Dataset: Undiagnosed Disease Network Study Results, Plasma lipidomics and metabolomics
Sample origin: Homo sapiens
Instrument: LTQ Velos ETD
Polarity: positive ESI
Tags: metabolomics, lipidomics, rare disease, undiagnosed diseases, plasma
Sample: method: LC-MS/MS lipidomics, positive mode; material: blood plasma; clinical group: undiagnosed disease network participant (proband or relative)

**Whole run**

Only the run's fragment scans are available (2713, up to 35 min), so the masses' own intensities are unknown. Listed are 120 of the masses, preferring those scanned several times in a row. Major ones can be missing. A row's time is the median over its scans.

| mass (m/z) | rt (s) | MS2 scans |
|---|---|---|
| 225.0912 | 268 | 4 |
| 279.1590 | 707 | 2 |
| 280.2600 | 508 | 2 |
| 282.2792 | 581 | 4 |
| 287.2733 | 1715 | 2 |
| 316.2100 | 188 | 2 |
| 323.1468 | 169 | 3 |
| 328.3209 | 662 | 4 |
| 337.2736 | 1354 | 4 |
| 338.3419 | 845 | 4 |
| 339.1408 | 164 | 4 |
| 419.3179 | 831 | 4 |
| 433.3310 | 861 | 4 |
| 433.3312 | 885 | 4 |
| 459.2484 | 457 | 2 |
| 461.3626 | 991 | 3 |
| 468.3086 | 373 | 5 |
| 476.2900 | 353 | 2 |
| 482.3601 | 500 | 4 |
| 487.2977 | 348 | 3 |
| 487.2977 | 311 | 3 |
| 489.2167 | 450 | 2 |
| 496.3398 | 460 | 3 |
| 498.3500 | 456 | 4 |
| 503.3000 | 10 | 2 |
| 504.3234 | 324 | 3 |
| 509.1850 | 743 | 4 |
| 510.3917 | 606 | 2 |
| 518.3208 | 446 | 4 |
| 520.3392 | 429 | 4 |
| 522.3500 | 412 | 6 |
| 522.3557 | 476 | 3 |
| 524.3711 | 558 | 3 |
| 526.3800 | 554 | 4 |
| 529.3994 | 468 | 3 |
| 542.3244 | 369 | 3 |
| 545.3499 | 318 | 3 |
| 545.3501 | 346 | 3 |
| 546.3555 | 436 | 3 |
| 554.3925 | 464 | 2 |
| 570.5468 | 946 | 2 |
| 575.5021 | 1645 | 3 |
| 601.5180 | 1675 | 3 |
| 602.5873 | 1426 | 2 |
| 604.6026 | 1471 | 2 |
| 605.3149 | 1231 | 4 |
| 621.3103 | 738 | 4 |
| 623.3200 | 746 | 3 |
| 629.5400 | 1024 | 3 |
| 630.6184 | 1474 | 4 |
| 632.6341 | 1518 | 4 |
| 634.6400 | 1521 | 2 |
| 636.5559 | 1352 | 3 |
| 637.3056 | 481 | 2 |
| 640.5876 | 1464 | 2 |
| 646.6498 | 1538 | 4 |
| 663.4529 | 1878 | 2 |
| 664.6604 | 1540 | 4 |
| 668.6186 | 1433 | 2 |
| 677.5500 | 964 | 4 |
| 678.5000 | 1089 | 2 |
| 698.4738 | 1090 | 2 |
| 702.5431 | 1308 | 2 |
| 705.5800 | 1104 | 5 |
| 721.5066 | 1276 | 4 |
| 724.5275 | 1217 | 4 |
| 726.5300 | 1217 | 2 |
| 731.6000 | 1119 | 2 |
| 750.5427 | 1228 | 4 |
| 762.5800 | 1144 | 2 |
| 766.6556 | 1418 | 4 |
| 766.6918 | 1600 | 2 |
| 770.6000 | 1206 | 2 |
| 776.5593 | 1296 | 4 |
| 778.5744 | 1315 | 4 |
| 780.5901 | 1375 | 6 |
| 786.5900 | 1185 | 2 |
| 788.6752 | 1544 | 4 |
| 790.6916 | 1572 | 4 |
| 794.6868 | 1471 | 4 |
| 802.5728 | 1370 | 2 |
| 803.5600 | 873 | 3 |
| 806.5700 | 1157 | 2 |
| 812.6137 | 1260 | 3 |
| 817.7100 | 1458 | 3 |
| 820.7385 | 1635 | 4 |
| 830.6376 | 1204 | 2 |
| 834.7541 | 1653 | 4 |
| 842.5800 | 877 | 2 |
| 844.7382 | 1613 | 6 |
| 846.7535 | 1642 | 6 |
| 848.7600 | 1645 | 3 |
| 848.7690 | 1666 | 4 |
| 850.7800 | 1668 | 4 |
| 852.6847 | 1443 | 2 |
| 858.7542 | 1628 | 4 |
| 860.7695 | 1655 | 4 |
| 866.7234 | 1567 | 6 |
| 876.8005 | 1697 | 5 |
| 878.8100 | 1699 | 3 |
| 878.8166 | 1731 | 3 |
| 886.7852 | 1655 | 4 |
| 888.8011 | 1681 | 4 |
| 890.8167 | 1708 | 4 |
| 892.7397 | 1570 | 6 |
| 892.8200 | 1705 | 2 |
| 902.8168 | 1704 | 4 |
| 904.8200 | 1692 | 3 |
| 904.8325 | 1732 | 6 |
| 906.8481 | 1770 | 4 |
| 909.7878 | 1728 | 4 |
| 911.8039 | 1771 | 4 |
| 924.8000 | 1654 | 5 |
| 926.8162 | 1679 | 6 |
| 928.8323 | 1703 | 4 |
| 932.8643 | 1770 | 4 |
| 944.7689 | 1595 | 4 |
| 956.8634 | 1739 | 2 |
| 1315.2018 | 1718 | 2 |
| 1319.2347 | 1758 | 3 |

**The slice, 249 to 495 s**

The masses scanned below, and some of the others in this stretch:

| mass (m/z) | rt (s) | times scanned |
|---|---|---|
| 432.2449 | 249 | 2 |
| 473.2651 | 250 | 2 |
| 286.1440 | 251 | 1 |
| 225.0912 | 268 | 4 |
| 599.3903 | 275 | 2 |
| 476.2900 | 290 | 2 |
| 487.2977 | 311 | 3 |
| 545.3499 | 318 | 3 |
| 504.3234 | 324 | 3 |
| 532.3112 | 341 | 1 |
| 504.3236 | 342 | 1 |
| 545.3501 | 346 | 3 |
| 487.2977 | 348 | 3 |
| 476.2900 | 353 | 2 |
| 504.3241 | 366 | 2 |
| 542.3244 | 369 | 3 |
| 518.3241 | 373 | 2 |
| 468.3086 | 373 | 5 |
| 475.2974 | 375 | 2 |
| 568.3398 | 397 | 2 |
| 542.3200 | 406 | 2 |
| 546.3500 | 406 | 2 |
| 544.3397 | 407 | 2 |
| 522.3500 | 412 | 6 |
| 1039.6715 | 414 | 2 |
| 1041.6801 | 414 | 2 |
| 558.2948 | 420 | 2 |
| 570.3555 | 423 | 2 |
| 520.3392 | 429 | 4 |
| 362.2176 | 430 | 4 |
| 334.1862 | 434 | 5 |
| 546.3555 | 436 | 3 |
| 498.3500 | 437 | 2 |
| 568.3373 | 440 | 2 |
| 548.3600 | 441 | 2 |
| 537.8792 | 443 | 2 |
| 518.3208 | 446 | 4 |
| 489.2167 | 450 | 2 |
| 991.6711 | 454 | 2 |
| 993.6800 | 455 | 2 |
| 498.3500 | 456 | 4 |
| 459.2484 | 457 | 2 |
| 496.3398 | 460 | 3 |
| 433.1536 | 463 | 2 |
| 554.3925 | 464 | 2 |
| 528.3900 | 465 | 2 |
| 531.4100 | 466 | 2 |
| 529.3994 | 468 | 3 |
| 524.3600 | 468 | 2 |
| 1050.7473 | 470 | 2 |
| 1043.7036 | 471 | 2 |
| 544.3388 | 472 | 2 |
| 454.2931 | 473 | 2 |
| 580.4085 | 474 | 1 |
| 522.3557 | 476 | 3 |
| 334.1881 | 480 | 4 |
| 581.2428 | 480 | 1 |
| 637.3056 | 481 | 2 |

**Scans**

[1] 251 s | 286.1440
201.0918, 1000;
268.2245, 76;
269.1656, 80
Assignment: The ion is C17H20NO3+. Confidence 0.93.
Assigned peaks: 201.0918 C13H13O2+ (loss of C4H7NO)

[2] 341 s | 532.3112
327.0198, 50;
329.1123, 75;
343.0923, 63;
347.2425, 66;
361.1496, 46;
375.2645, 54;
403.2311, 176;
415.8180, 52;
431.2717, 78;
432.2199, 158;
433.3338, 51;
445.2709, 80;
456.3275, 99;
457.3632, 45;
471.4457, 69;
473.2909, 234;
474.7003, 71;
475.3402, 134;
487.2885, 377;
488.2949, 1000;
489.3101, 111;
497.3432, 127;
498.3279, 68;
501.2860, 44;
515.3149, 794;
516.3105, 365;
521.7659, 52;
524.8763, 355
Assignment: Ion formula probably C26H46NO10+.

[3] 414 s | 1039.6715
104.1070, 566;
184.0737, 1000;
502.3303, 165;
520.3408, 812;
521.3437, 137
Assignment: Ion formula probably C52H101N2O14P2+. Confidence 0.84.
Assigned peaks: 104.1070 C5H14NO+ | 184.0737 C5H15NO4P+

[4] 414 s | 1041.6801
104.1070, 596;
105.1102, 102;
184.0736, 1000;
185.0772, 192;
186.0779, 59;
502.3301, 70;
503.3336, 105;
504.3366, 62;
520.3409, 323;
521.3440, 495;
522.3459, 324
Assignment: Ion formula probably C52H101N2O14P2+. What was isolated is the M+2 isotope of that ion. Confidence 0.74.

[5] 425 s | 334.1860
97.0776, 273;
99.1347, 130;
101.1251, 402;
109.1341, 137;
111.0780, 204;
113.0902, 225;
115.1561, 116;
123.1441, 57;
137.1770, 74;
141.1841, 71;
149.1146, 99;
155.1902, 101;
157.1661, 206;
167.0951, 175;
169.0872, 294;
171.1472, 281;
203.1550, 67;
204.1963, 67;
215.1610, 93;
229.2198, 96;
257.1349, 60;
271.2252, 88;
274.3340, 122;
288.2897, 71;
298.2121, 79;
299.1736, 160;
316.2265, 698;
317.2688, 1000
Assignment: The ion is C15H28NO7+. This scan alone may not settle the call.

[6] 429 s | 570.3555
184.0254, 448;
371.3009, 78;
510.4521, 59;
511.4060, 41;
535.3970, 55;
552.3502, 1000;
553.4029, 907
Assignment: The ion is C30H53NO7P+. This scan alone may not settle the call.

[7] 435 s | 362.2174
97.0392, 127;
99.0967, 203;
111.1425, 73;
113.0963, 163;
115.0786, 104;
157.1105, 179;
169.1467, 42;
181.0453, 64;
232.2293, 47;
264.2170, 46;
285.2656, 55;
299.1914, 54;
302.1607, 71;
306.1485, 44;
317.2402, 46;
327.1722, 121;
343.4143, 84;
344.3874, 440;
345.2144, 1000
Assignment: The ion is C17H32NO7+. This scan alone may not settle the call. Confidence 0.95.
Assigned peaks: 113.0963 C7H13O+ | 264.2170 C13H30NO4+ (loss of C4H2O3) | 302.1607 C14H24NO6+ (loss of C3H8O)

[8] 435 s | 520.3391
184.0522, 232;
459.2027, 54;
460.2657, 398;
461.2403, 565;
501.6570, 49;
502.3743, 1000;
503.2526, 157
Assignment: The ion is C26H51NO7P+. This scan alone may not settle the call. Much of the strong signal is not assigned to this ion.

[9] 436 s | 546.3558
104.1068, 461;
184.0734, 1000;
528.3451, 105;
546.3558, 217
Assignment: Fragments are those of a lysophosphatidylcholine. Mass fits LPC 20:3, C28H52NO7P, as [M+H]+.
Assigned peaks: 104.1068 C5H14NO+ | 184.0734 C5H15NO4P+ | 528.3451 C28H51NO6P+ (loss of H2O) | 546.3558 C28H53NO7P+ precursor

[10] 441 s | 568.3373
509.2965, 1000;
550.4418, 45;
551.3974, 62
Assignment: Comes out with scan 9, and together they fit one molecule, C28H52NO7P, as [M+H]+ there and [M+Na]+ here. The ion is then C28H52NNaO7P+.

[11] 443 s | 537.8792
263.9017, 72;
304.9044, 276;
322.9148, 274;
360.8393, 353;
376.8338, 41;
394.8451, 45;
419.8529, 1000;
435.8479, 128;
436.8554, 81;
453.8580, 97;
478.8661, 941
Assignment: Likely inorganic or metal-containing ion. Confidence 0.80.

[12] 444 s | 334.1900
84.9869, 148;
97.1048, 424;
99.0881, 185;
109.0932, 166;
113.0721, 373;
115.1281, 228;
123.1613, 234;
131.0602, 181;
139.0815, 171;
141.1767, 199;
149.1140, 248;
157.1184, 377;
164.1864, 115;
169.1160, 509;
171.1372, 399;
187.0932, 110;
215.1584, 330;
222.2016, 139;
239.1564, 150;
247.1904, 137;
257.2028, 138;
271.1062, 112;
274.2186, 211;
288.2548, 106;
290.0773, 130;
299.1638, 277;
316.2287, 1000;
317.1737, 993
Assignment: By mass alone: 131.0602 C8H7N2+. Formula: undetermined. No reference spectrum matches.

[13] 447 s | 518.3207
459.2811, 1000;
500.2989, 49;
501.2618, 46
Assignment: The ion is C24H50NNaO7P+. This scan alone may not settle the call.

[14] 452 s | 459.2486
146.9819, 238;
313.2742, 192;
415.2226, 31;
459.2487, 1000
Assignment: [M+Na]+ of C21H41O7P; a weak lead is C=COP(=O)(O)OCC(O)COC(=O)CCCCCCCCCCCCCCC or something close to it. Confidence 0.51.
Assigned peaks: 146.9819 C2H5NaO4P+ | 313.2742 C19H37O3+ | 415.2226 C19H37NaO6P+ (loss of C2H4O) | 459.2487 C21H41NaO7P+ precursor
Possible structures for C21H41O7P [M+Na]+ (probability): C=COP(=O)(O)OCC(O)COC(=O)CCCCCCCCCCCCCCC, p=0.25 | CCCCCCCCCCCCCCCC(=O)OCC(O)COP1(=O)OCCO1 (in silico), p=0.10 | something else, p=0.65

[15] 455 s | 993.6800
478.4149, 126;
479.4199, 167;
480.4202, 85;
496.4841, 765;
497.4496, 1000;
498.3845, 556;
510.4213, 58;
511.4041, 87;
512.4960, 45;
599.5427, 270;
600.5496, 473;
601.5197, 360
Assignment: Ion formula probably C48H101N2O14P2+. What was isolated is the M+2 isotope of that ion. Confidence 0.78.

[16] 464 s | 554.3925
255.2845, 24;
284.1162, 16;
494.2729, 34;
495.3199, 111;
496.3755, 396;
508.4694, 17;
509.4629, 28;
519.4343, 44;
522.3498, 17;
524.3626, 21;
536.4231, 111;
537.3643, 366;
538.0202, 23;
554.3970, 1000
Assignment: Neutral losses: C3H9N to 495.3199. Ranked ion formulas (unconfirmed): C31H53N3NaO4+, score 0.22. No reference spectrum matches.

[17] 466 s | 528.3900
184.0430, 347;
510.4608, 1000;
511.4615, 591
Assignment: Ion formula probably C29H54NO7+. This scan alone may not settle the call. Much of the strong signal is not assigned to this ion.

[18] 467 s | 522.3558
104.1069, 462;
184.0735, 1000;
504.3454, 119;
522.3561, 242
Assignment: Level 3: LPC 18:1 | C26H52NO7P | [M+H]+.
Assigned peaks: 104.1069 C5H14NO+ | 184.0735 C5H15NO4P+ | 504.3454 C26H51NO6P+ (loss of H2O) | 522.3561 C26H53NO7P+ precursor

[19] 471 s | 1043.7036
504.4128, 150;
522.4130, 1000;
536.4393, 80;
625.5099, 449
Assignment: Appears at about the same time as scan 18, and the two masses fit one molecule, C26H52NO7P, as [M+H]+ there and [2M+H]+ here. The ion is then C52H105N2O14P2+.

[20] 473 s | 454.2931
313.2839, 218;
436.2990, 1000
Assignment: The ion is C21H45NO7P+. This scan alone may not settle the call. Much of the strong signal is not assigned to this ion.

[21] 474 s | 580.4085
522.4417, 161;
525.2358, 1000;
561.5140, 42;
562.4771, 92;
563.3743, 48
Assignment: Ion formula probably C28H59N3O7P+. This scan alone may not settle the call. Much of the strong signal is not assigned to this ion.

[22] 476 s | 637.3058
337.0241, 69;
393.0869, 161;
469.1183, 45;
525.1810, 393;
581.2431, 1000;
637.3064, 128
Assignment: Ion formula probably C33H51O8P2+. This ion alone may not settle the call. Confidence 0.68.
Assigned peaks: 337.0241 C11H15O8P2+ | 393.0869 C15H23O8P2+ | 469.1183 C21H27O8P2+ | 525.1810 C25H35O8P2+ | 581.2431 C29H43O8P2+ (loss of C4H8) | 637.3064 C33H51O8P2+ precursor

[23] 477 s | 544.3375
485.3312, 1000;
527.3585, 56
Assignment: Appears at about the same time as scan 18, and the two masses fit one molecule, C26H52NO7P, as [M+H]+ there and [M+Na]+ here. Without that clue: Ion formula probably C28H51NO7P+. This scan alone may not settle the call.

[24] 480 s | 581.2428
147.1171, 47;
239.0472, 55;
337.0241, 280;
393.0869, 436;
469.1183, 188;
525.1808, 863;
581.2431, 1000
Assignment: Neutral losses: C4H8 to 525.1808. By mass alone: 147.1171 C11H15+. Ranked ion formulas (unconfirmed): C30H37N4O6S+, score 0.08. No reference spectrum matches.

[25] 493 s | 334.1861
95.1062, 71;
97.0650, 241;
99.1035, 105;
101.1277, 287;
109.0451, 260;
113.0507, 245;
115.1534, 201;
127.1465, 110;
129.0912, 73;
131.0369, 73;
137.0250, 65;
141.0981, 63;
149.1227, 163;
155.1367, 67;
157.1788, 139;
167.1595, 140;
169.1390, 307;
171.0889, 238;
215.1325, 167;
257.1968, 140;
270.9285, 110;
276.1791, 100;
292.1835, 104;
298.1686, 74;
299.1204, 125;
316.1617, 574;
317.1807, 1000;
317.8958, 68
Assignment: By mass alone: 129.0912 C7H13O2+, 97.0650 C6H9O+. Formula: undetermined. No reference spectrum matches.

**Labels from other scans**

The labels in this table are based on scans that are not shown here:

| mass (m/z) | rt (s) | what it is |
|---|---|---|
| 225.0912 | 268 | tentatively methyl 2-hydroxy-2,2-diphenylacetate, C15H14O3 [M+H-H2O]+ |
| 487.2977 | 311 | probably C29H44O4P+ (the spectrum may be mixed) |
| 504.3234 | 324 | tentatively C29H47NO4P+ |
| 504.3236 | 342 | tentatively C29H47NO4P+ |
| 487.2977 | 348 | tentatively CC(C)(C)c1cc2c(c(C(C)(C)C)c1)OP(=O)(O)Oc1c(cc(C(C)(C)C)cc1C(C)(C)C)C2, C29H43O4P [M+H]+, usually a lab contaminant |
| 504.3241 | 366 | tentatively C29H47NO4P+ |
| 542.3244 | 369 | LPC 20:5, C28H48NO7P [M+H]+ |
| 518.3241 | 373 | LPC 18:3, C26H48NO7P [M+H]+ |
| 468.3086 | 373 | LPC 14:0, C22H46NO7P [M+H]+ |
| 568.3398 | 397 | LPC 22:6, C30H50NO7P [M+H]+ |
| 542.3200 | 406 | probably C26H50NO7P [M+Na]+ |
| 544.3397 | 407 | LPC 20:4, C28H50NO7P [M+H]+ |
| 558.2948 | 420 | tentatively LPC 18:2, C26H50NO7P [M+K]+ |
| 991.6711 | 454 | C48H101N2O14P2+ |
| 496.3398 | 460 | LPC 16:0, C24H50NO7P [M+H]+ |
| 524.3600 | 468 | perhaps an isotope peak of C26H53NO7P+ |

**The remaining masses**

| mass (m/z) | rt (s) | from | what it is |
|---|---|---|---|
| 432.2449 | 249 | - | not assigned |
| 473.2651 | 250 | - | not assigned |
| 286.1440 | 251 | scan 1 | C17H20NO3+ |
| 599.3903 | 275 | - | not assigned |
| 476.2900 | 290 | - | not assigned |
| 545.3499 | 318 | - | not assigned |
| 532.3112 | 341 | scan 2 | tentatively C26H46NO10+ |
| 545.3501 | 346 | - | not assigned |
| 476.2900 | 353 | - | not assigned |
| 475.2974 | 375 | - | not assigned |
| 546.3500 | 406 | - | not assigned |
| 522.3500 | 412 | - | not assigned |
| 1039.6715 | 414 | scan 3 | tentatively C52H101N2O14P2+ |
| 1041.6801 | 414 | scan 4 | perhaps an isotope peak of C52H101N2O14P2+ |
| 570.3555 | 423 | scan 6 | probably C30H53NO7P+ |
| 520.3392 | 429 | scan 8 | probably C26H51NO7P+ (the spectrum may be mixed) |
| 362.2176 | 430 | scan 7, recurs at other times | probably C17H32NO7+ (perhaps background, or a peak's tail) |
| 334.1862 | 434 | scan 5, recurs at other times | probably C15H28NO7+ (perhaps background, or a peak's tail) |
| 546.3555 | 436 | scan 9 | LPC 20:3, C28H52NO7P [M+H]+ |
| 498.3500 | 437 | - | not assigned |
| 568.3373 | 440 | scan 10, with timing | probably [M+Na]+ of the molecule that gives 546.3555 (LPC 20:3) |
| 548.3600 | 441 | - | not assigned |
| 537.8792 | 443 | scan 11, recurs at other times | probably an inorganic or metal-containing ion (perhaps background, or a peak's tail) |
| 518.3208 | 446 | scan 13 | probably C24H50NNaO7P+ |
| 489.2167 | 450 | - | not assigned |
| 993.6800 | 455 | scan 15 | perhaps an isotope peak of C48H101N2O14P2+ |
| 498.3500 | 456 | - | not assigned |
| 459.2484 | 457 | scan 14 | tentatively C=COP(=O)(O)OCC(O)COC(=O)CCCCCCCCCCCCCCC or an isomer, C21H41O7P [M+Na]+ |
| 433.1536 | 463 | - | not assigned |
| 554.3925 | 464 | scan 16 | not assigned |
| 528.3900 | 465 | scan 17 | tentatively C29H54NO7+ (the spectrum may be mixed) |
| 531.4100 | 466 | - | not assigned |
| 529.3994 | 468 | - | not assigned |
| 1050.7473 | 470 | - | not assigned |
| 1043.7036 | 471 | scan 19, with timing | probably [2M+H]+ of the molecule that gives 522.3557 (LPC 18:1) |
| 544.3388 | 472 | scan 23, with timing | tentatively C28H51NO7P+, though it may just be [M+Na]+ of the molecule that gives 522.3557 (LPC 18:1) |
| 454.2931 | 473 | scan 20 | probably C21H45NO7P+ (the spectrum may be mixed) |
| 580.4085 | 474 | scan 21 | tentatively C28H59N3O7P+ (the spectrum may be mixed) |
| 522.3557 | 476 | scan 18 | LPC 18:1, C26H52NO7P [M+H]+ |
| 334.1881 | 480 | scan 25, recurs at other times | not assigned (perhaps background, or a peak's tail) |
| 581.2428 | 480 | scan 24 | not assigned |
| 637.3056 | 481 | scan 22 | tentatively C33H51O8P2+ |

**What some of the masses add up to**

- At 436 s, 2 masses probably come from one molecule, LPC 20:3 (C28H52NO7P): 546.3555 [M+H]+ and 568.3373 [M+Na]+.
- At 476 s, 2 masses probably come from one molecule, LPC 18:1 (C26H52NO7P): 522.3557 [M+H]+ and 1043.7036 [2M+H]+.